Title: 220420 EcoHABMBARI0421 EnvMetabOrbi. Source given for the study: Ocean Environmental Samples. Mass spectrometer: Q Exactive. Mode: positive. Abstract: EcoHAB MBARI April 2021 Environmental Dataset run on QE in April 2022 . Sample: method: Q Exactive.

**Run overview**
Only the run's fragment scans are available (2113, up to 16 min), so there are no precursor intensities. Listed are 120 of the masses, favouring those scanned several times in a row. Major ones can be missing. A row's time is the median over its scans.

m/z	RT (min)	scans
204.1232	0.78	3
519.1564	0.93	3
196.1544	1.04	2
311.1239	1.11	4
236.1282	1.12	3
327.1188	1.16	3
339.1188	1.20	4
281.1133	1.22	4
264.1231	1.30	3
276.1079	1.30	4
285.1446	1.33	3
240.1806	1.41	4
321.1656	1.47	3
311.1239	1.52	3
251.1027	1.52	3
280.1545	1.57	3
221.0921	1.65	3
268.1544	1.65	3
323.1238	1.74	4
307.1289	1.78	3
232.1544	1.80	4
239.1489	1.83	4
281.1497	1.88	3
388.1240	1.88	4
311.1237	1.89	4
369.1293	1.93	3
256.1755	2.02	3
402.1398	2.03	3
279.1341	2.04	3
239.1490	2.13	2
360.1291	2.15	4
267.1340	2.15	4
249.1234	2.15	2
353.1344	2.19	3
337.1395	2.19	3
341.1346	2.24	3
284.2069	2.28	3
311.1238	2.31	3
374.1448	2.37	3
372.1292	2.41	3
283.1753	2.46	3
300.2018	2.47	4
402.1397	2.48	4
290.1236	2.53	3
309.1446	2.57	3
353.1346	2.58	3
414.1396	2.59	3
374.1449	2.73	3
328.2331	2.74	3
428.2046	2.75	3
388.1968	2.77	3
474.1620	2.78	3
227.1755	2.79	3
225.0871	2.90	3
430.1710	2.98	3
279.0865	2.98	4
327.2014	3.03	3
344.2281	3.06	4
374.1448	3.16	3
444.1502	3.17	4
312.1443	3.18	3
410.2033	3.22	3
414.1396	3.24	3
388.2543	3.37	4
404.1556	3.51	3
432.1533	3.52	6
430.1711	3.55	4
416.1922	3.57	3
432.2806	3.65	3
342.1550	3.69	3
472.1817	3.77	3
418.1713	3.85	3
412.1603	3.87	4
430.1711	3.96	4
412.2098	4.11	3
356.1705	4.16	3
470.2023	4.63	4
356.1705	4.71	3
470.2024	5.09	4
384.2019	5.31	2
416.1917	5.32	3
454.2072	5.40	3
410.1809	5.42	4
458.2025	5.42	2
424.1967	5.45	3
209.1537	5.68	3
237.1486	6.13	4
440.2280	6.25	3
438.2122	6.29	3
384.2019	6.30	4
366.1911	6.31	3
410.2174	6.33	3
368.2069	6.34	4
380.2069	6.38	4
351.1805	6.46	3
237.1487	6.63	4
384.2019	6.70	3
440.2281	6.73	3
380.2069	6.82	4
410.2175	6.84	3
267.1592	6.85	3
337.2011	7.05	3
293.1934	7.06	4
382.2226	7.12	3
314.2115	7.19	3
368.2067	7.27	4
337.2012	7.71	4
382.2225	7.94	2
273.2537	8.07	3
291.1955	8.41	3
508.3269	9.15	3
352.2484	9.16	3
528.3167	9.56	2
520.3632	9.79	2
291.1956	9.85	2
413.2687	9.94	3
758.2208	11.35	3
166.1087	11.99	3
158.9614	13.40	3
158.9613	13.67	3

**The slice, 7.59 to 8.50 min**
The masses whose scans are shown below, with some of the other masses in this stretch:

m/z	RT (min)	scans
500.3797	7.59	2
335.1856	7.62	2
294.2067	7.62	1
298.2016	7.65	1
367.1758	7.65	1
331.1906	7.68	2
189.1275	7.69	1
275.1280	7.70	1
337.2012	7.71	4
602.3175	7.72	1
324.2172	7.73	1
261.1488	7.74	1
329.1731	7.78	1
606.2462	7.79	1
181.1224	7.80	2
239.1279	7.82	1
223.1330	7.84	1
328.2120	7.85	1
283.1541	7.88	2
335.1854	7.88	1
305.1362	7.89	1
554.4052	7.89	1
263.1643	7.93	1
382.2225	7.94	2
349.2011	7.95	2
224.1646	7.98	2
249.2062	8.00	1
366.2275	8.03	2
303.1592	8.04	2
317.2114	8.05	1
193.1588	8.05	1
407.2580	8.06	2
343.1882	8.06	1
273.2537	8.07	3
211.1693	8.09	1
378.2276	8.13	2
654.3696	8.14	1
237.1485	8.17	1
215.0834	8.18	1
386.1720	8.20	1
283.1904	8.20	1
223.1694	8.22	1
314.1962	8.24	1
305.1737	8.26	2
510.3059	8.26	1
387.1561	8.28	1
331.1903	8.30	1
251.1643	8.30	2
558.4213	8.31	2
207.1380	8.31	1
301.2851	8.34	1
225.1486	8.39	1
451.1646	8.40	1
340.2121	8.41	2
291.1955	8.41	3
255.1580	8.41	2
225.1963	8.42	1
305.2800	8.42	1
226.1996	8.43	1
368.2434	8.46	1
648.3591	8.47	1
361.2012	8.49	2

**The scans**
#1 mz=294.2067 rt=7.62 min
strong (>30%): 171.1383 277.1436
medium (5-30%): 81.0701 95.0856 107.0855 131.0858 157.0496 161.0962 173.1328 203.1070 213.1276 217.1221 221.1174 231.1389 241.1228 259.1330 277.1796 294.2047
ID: Tentative composition C17H28NO3+.
Peaks:
- m/z 81.0701 C6H9+
- m/z 95.0856 C7H11+
- m/z 107.0855 C8H11+
- m/z 131.0858 C10H11+
- m/z 161.0962 C11H13O+
- m/z 171.1383 C10H19O2+
- m/z 173.1328 C13H17+
- m/z 213.1276 C15H17O+
- m/z 217.1221 C14H17O2+
- m/z 221.1174 C13H17O3+
- m/z 231.1389 C15H19O2+
- m/z 277.1796 C17H25O3+
- m/z 294.2047 precursor

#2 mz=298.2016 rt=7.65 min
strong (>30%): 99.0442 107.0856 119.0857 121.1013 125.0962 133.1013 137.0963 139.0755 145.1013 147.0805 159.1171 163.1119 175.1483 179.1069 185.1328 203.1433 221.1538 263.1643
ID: Ion formula C16H28NO4+; adduct and structure open.
Peaks:
- m/z 99.0442 C5H7O2+
- m/z 107.0856 C8H11+
- m/z 119.0857 C9H11+
- m/z 121.1013 C9H13+
- m/z 125.0962 C8H13O+
- m/z 133.1013 C10H13+
- m/z 137.0963 C9H13O+
- m/z 139.0755 C8H11O2+
- m/z 145.1013 C11H13+
- m/z 147.0805 C10H11O+
- m/z 159.1171 C12H15+
- m/z 163.1119 C11H15O+
- m/z 175.1483 C13H19+
- m/z 179.1069 C11H15O2+
- m/z 185.1328 C14H17+
- m/z 203.1433 C14H19O+
- m/z 221.1538 C14H21O2+
- m/z 263.1643 C16H23O3+

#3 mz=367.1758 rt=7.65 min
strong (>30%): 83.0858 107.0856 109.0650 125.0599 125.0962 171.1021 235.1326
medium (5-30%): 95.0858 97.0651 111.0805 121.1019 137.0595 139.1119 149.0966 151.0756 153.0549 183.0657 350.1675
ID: Ion C19H27O7+, likely [M+H]+ of C19H26O7; structure open.
Peaks:
- m/z 83.0858 C6H11+
- m/z 95.0858 C7H11+
- m/z 97.0651 C6H9O+
- m/z 107.0856 C8H11+
- m/z 109.0650 C7H9O+
- m/z 111.0805 C7H11O+
- m/z 121.1019 C9H13+
- m/z 125.0599 C7H9O2+
- m/z 125.0962 C8H13O+
- m/z 137.0595 C8H9O2+
- m/z 139.1119 C9H15O+
- m/z 149.0966 C10H13O+
- m/z 151.0756 C9H11O2+
- m/z 153.0549 C8H9O3+
- m/z 171.1021 C9H15O3+
- m/z 183.0657 C9H11O4+
- m/z 235.1326 C14H19O3+

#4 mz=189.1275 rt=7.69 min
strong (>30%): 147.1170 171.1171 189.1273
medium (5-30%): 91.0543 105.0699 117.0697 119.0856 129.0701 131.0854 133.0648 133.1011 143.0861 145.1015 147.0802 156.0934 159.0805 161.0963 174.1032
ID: Ion formula C13H17O+; adduct and structure open.
Peaks:
- m/z 91.0543 C7H7+
- m/z 105.0699 C8H9+
- m/z 117.0697 C9H9+
- m/z 119.0856 C9H11+
- m/z 129.0701 C10H9+
- m/z 131.0854 C10H11+
- m/z 133.0648 C9H9O+
- m/z 133.1011 C10H13+
- m/z 143.0861 C11H11+
- m/z 145.1015 C11H13+
- m/z 147.0802 C10H11O+
- m/z 147.1170 C11H15+
- m/z 156.0934 C12H12+•
- m/z 159.0805 C11H11O+
- m/z 161.0963 C11H13O+
- m/z 171.1171 C13H15+
- m/z 174.1032 C12H14O+•
- m/z 189.1273 precursor

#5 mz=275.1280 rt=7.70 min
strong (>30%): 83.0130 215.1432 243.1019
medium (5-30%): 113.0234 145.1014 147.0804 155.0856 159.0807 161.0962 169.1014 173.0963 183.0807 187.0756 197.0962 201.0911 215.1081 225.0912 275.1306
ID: Ion formula C16H19O4+; adduct and structure open.
Peaks:
- m/z 83.0130 C4H3O2+
- m/z 113.0234 C5H5O3+
- m/z 145.1014 C11H13+
- m/z 147.0804 C10H11O+
- m/z 155.0856 C12H11+
- m/z 159.0807 C11H11O+
- m/z 161.0962 C11H13O+
- m/z 169.1014 C13H13+
- m/z 173.0963 C12H13O+
- m/z 183.0807 C13H11O+
- m/z 187.0756 C12H11O2+
- m/z 197.0962 C14H13O+
- m/z 201.0911 C13H13O2+
- m/z 225.0912 C15H13O2+
- m/z 243.1019 C15H15O3+
- m/z 275.1306 precursor

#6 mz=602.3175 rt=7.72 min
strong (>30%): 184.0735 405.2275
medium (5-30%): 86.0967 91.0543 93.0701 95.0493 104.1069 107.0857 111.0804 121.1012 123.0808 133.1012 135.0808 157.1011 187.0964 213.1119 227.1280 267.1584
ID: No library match. Formula candidates: C29H48NO12+, score 0.85. Assuming C29H48NO12+: assigned product ions: 405.2275 C23H33O6+, 267.1584 C15H23O4+, 227.1280 C12H19O4+, 213.1119 C11H17O4+, 187.0964 C9H15O4+, 157.1011 C12H13+, 135.0808 C9H11O+, 133.1012 C10H13+, 123.0808 C8H11O+, 121.1012 C9H13+, 111.0804 C7H11O+, 107.0857 C8H11+, 95.0493 C6H7O+, 93.0701 C7H9+, 91.0543 C7H7+.

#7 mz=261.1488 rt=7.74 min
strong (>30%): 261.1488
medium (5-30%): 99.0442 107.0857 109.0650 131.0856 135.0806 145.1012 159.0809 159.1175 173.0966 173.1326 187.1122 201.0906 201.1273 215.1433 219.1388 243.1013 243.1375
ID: Ion formula C16H21O3+; adduct and structure open.
Peaks:
- m/z 99.0442 C5H7O2+
- m/z 107.0857 C8H11+
- m/z 109.0650 C7H9O+
- m/z 131.0856 C10H11+
- m/z 135.0806 C9H11O+
- m/z 145.1012 C11H13+
- m/z 159.0809 C11H11O+
- m/z 159.1175 C12H15+
- m/z 173.0966 C12H13O+
- m/z 173.1326 C13H17+
- m/z 187.1122 C13H15O+
- m/z 201.0906 C13H13O2+
- m/z 201.1273 C14H17O+
- m/z 215.1433 C15H19O+
- m/z 219.1388 C14H19O2+
- m/z 243.1375 C16H19O2+
- m/z 261.1488 precursor

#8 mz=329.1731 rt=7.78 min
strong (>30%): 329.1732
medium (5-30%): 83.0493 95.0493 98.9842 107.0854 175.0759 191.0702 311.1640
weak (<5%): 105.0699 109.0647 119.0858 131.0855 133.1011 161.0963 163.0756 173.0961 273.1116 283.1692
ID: Ion formula C18H26NaO4+; adduct and structure open. Another ion of the same compound would help confirm this.
Peaks:
- m/z 83.0493 C5H7O+
- m/z 95.0493 C6H7O+
- m/z 105.0699 C8H9+
- m/z 107.0854 C8H11+
- m/z 109.0647 C7H9O+
- m/z 119.0858 C9H11+
- m/z 131.0855 C10H11+
- m/z 133.1011 C10H13+
- m/z 161.0963 C11H13O+
- m/z 163.0756 C10H11O2+
- m/z 173.0961 C12H13O+
- m/z 175.0759 C11H11O2+
- m/z 191.0702 C11H11O3+
- m/z 329.1732 precursor

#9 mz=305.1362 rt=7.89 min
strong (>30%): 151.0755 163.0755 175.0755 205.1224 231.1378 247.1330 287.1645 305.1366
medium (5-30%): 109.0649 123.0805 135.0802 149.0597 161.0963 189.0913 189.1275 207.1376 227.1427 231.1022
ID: Ion C15H22NaO5+, likely [M+Na]+ of C15H22O5; structure open. Another ion of the same compound would help confirm this.
Peaks:
- m/z 109.0649 C7H9O+
- m/z 123.0805 C8H11O+
- m/z 135.0802 C9H11O+
- m/z 149.0597 C9H9O2+
- m/z 151.0755 C9H11O2+
- m/z 161.0963 C11H13O+
- m/z 163.0755 C10H11O2+
- m/z 175.0755 C11H11O2+
- m/z 189.0913 C12H13O2+
- m/z 189.1275 C13H17O+
- m/z 205.1224 C13H17O2+
- m/z 207.1376 C13H19O2+
- m/z 231.1022 C14H15O3+
- m/z 231.1378 C15H19O2+
- m/z 247.1330 C15H19O3+
- m/z 305.1366 precursor

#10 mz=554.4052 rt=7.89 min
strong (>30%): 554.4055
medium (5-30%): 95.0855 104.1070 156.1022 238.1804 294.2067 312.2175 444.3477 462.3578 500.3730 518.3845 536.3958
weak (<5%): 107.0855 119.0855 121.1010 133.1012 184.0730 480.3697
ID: Ion C31H56NO7+, likely [M+H]+ of C31H55NO7; structure open.
Peaks:
- m/z 95.0855 C7H11+
- m/z 104.1070 C5H14NO+
- m/z 107.0855 C8H11+
- m/z 119.0855 C9H11+
- m/z 121.1010 C9H13+
- m/z 133.1012 C10H13+
- m/z 156.1022 C8H14NO2+
- m/z 238.1804 C14H24NO2+
- m/z 294.2067 C17H28NO3+
- m/z 312.2175 C17H30NO4+
- m/z 444.3477 C28H46NO3+
- m/z 462.3578 C28H48NO4+
- m/z 480.3697 C28H50NO5+
- m/z 500.3730 C31H50NO4+
- m/z 518.3845 C31H52NO5+
- m/z 536.3958 C31H54NO6+
- m/z 554.4055 precursor

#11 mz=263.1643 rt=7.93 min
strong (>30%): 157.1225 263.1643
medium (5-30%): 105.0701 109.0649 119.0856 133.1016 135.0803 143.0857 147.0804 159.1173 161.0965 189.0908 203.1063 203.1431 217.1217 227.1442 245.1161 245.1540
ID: Ion formula C16H23O3+; adduct and structure open.
Peaks:
- m/z 105.0701 C8H9+
- m/z 109.0649 C7H9O+
- m/z 119.0856 C9H11+
- m/z 133.1016 C10H13+
- m/z 135.0803 C9H11O+
- m/z 143.0857 C11H11+
- m/z 147.0804 C10H11O+
- m/z 157.1225 C9H17O2+
- m/z 159.1173 C12H15+
- m/z 161.0965 C11H13O+
- m/z 189.0908 C12H13O2+
- m/z 203.1063 C13H15O2+
- m/z 203.1431 C14H19O+
- m/z 217.1217 C14H17O2+
- m/z 227.1442 C16H19O+
- m/z 245.1540 C16H21O2+
- m/z 263.1643 precursor

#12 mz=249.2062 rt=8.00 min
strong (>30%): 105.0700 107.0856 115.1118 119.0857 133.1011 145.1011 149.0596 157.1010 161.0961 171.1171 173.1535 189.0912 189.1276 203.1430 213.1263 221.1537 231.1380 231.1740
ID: Ion formula C13H29O4+; adduct and structure open. This scan alone may not settle the call. Much of the strong signal is not assigned to this ion.

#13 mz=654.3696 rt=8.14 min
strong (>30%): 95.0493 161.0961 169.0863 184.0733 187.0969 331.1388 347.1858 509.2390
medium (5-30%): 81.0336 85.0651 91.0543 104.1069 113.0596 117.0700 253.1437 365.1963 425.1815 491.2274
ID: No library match. No confident formula. Small ions: 169.0863 C9H13O3+, 117.0700 C9H9+, 113.0596 C6H9O2+, 104.1069 C5H14NO+, 95.0493 C6H7O+, 91.0543 C7H7+, 85.0651 C5H9O+, 81.0336 C5H5O+.

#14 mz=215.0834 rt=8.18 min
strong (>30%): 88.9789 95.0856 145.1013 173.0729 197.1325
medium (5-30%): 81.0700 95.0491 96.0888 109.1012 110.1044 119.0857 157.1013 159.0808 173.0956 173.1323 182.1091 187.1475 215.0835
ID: Ion C11H16ClO2+, likely [M+H]+ of C11H15ClO2; structure open. This scan alone may not settle the call.
Peaks:
- m/z 81.0700 C6H9+
- m/z 88.9789 C3H2ClO+
- m/z 95.0491 C6H7O+
- m/z 95.0856 C7H11+
- m/z 109.1012 C8H13+
- m/z 119.0857 C9H11+
- m/z 145.1013 C11H13+
- m/z 173.0729 C9H14ClO+
- m/z 215.0835 precursor

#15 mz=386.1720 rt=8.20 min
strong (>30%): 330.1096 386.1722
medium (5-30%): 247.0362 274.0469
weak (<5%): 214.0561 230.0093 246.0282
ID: Tentative composition C21H28N3S2+.
Peaks:
- m/z 214.0561 C12H10N2S+•
- m/z 230.0093 C12H8NS2+
- m/z 246.0282 C12H10N2S2+•
- m/z 247.0362 C12H11N2S2+
- m/z 274.0469 C13H12N3S2+
- m/z 330.1096 C17H20N3S2+
- m/z 386.1722 precursor

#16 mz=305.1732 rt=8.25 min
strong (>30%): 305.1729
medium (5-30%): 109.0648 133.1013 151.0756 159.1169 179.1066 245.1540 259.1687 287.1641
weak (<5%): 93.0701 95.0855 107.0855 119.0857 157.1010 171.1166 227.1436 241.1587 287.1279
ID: Tentative composition C16H26NaO4+. Another ion of the same compound would help confirm this.
Peaks:
- m/z 93.0701 C7H9+
- m/z 95.0855 C7H11+
- m/z 107.0855 C8H11+
- m/z 109.0648 C7H9O+
- m/z 119.0857 C9H11+
- m/z 133.1013 C10H13+
- m/z 151.0756 C9H11O2+
- m/z 157.1010 C12H13+
- m/z 159.1169 C12H15+
- m/z 171.1166 C13H15+
- m/z 179.1066 C11H15O2+
- m/z 227.1436 C16H19O+
- m/z 245.1540 C16H21O2+
- m/z 305.1729 precursor

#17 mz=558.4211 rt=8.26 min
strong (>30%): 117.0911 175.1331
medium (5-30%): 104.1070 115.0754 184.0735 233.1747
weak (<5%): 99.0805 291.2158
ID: [M+NH4]+ of C27H56O10; best candidate, uncertain: PPG (9), CC(O)COC(C)COC(C)COC(C)COC(C)COC(C)COC(C)COC(C)COC(C)CO.
Peaks:
- m/z 99.0805 C6H11O+
- m/z 115.0754 C6H11O2+
- m/z 117.0911 C6H13O2+
- m/z 175.1331 C9H19O3+
- m/z 233.1747 C12H25O4+
Ranked candidates for C27H56O10 [M+NH4]+:
- 0.67 PPG (9), CC(O)COC(C)COC(C)COC(C)COC(C)COC(C)COC(C)COC(C)COC(C)CO
- 0.33 something else

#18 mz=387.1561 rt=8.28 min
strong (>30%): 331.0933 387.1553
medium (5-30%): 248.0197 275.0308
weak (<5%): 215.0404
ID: Tentative composition C21H27N2OS2+.
Peaks:
- m/z 215.0404 C12H9NOS+•
- m/z 248.0197 C12H10NOS2+
- m/z 275.0308 C13H11N2OS2+
- m/z 331.0933 C17H19N2OS2+
- m/z 387.1553 precursor

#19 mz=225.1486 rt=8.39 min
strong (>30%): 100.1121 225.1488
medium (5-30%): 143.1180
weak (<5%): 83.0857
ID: Ion formula C13H21O3+; adduct and structure open. Another ion of the same compound would help confirm this.

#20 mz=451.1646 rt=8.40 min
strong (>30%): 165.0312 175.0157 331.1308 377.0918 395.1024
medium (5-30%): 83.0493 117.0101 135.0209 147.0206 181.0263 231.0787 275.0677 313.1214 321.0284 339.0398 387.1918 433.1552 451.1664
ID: Tentative composition C19H33O8P2+.
Peaks:
- m/z 83.0493 C5H7O+
- m/z 135.0209 C4H8O3P+
- m/z 147.0206 C5H8O3P+
- m/z 165.0312 C5H10O4P+
- m/z 175.0157 C6H8O4P+
- m/z 181.0263 C5H10O5P+
- m/z 231.0787 C10H16O4P+
- m/z 321.0284 C11H15O7P2+
- m/z 339.0398 C11H17O8P2+
- m/z 377.0918 C15H23O7P2+
- m/z 395.1024 C15H25O8P2+
- m/z 433.1552 C19H31O7P2+
- m/z 451.1664 precursor

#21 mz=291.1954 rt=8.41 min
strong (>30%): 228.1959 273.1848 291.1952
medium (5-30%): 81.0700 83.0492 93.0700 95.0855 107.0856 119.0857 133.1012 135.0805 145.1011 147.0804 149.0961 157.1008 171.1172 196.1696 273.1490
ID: Ion formula C18H27O3+; adduct and structure open.
Peaks:
- m/z 81.0700 C6H9+
- m/z 83.0492 C5H7O+
- m/z 93.0700 C7H9+
- m/z 95.0855 C7H11+
- m/z 107.0856 C8H11+
- m/z 119.0857 C9H11+
- m/z 133.1012 C10H13+
- m/z 135.0805 C9H11O+
- m/z 145.1011 C11H13+
- m/z 147.0804 C10H11O+
- m/z 149.0961 C10H13O+
- m/z 157.1008 C12H13+
- m/z 171.1172 C13H15+
- m/z 273.1848 C18H25O2+
- m/z 291.1952 precursor

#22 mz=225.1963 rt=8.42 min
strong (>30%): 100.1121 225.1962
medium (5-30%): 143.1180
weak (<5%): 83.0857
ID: Dicyclohexylurea, O=C(NC1CCCCC1)NC1CCCCC1; C13H24N2O, [M+H]+. No standard was run. Likely class: Organic carbonic acids and derivatives.
Peaks:
- m/z 83.0857 C6H11+ from *C1CCCCC1
- m/z 100.1121 C6H14N+ from *NC1CCCCC1
- m/z 143.1180 C7H15N2O+ from *NC(=O)NC1CCCCC1
- m/z 225.1962 precursor
Ranked candidates for C13H24N2O [M+H]+:
- 0.98 Dicyclohexylurea, O=C(NC1CCCCC1)NC1CCCCC1
- 0.02 something else

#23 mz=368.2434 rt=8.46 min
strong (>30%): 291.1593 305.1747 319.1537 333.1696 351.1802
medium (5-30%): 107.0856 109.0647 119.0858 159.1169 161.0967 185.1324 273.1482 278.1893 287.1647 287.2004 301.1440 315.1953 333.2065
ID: Ion C20H34NO5+, likely [M+NH4]+ of C20H30O5; structure open.
Peaks:
- m/z 107.0856 C8H11+
- m/z 109.0647 C7H9O+
- m/z 119.0858 C9H11+
- m/z 159.1169 C12H15+
- m/z 161.0967 C11H13O+
- m/z 185.1324 C14H17+
- m/z 273.1482 C17H21O3+
- m/z 287.1647 C18H23O3+
- m/z 287.2004 C19H27O2+
- m/z 291.1593 C17H23O4+
- m/z 305.1747 C18H25O4+
- m/z 315.1953 C20H27O3+
- m/z 333.2065 C20H29O4+

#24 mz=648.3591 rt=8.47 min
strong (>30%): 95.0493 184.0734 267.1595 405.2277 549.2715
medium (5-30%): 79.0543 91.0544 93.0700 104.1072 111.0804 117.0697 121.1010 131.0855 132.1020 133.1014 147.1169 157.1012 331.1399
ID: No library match. No confident formula. Small ions: 157.1012 C12H13+, 147.1169 C11H15+, 133.1014 C10H13+, 132.1020 C6H14NO2+, 131.0855 C10H11+, 121.1010 C9H13+, 117.0697 C9H9+, 111.0804 C7H11O+, 104.1072 C5H14NO+, 95.0493 C6H7O+, 93.0700 C7H9+, 91.0544 C7H7+, 79.0543 C6H7+.

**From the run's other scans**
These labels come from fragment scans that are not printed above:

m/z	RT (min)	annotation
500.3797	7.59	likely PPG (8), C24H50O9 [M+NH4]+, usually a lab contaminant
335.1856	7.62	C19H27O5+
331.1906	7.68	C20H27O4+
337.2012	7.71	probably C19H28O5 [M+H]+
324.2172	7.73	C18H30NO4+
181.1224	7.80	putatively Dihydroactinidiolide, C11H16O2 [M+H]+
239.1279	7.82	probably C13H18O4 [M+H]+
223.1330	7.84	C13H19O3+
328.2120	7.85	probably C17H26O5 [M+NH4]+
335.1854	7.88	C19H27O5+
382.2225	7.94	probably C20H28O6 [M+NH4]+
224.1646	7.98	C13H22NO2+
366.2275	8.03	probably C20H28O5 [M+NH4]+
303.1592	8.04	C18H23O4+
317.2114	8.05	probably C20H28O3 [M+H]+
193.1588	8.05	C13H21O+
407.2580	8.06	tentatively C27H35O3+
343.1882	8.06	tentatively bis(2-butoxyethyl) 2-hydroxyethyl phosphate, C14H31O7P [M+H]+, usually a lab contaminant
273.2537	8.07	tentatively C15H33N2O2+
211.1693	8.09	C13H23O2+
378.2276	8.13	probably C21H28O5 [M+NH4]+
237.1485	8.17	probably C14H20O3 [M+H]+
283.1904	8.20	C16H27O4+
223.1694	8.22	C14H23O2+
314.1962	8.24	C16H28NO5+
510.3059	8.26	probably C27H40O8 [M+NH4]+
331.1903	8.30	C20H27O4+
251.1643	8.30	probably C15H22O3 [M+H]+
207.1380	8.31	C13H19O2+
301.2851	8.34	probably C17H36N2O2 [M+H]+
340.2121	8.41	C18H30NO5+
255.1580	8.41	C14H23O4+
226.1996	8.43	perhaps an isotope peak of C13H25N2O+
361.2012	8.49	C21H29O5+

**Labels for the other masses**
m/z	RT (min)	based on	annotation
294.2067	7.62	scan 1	tentatively C17H28NO3+
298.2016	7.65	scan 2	C16H28NO4+
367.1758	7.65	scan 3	probably C19H26O7 [M+H]+
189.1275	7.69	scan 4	C13H17O+
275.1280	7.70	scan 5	C16H19O4+
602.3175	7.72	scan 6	unlabelled
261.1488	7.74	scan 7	C16H21O3+
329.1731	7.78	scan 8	probably C18H26NaO4+
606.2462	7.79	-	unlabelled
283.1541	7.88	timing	probably [M+H]+ of the molecule that gives 305.1362 (C15H22O5)
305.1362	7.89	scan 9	probably C15H22O5 [M+Na]+
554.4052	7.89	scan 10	probably C31H55NO7 [M+H]+
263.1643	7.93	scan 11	C16H23O3+
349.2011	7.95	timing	probably [M+H]+ of the molecule that gives 366.2275 (C20H28O5)
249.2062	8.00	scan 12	probably C13H29O4+ (the spectrum may be mixed)
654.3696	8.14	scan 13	unlabelled
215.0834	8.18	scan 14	probably C11H15ClO2 [M+H]+
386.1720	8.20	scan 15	tentatively C21H28N3S2+
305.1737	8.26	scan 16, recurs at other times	tentatively C16H26NaO4+ (perhaps background, or a peak's tail)
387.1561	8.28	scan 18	tentatively C21H27N2OS2+
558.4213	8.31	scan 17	tentatively PPG (9), C27H56O10 [M+NH4]+, usually a lab contaminant
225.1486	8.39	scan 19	probably C13H21O3+
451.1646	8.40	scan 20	tentatively C19H33O8P2+
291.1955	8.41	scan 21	C18H27O3+
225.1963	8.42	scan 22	Dicyclohexylurea, C13H24N2O [M+H]+, usually a lab contaminant
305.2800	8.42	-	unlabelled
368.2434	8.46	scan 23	probably C20H30O5 [M+NH4]+
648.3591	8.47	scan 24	unlabelled

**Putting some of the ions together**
- At 7.89 min, 2 masses probably come from one molecule, C15H22O5: 305.1362 [M+Na]+ and 283.1541 [M+H]+.
- At 8.03 min, 2 masses probably come from one molecule, C20H28O5: 366.2275 [M+NH4]+ and 349.2011 [M+H]+.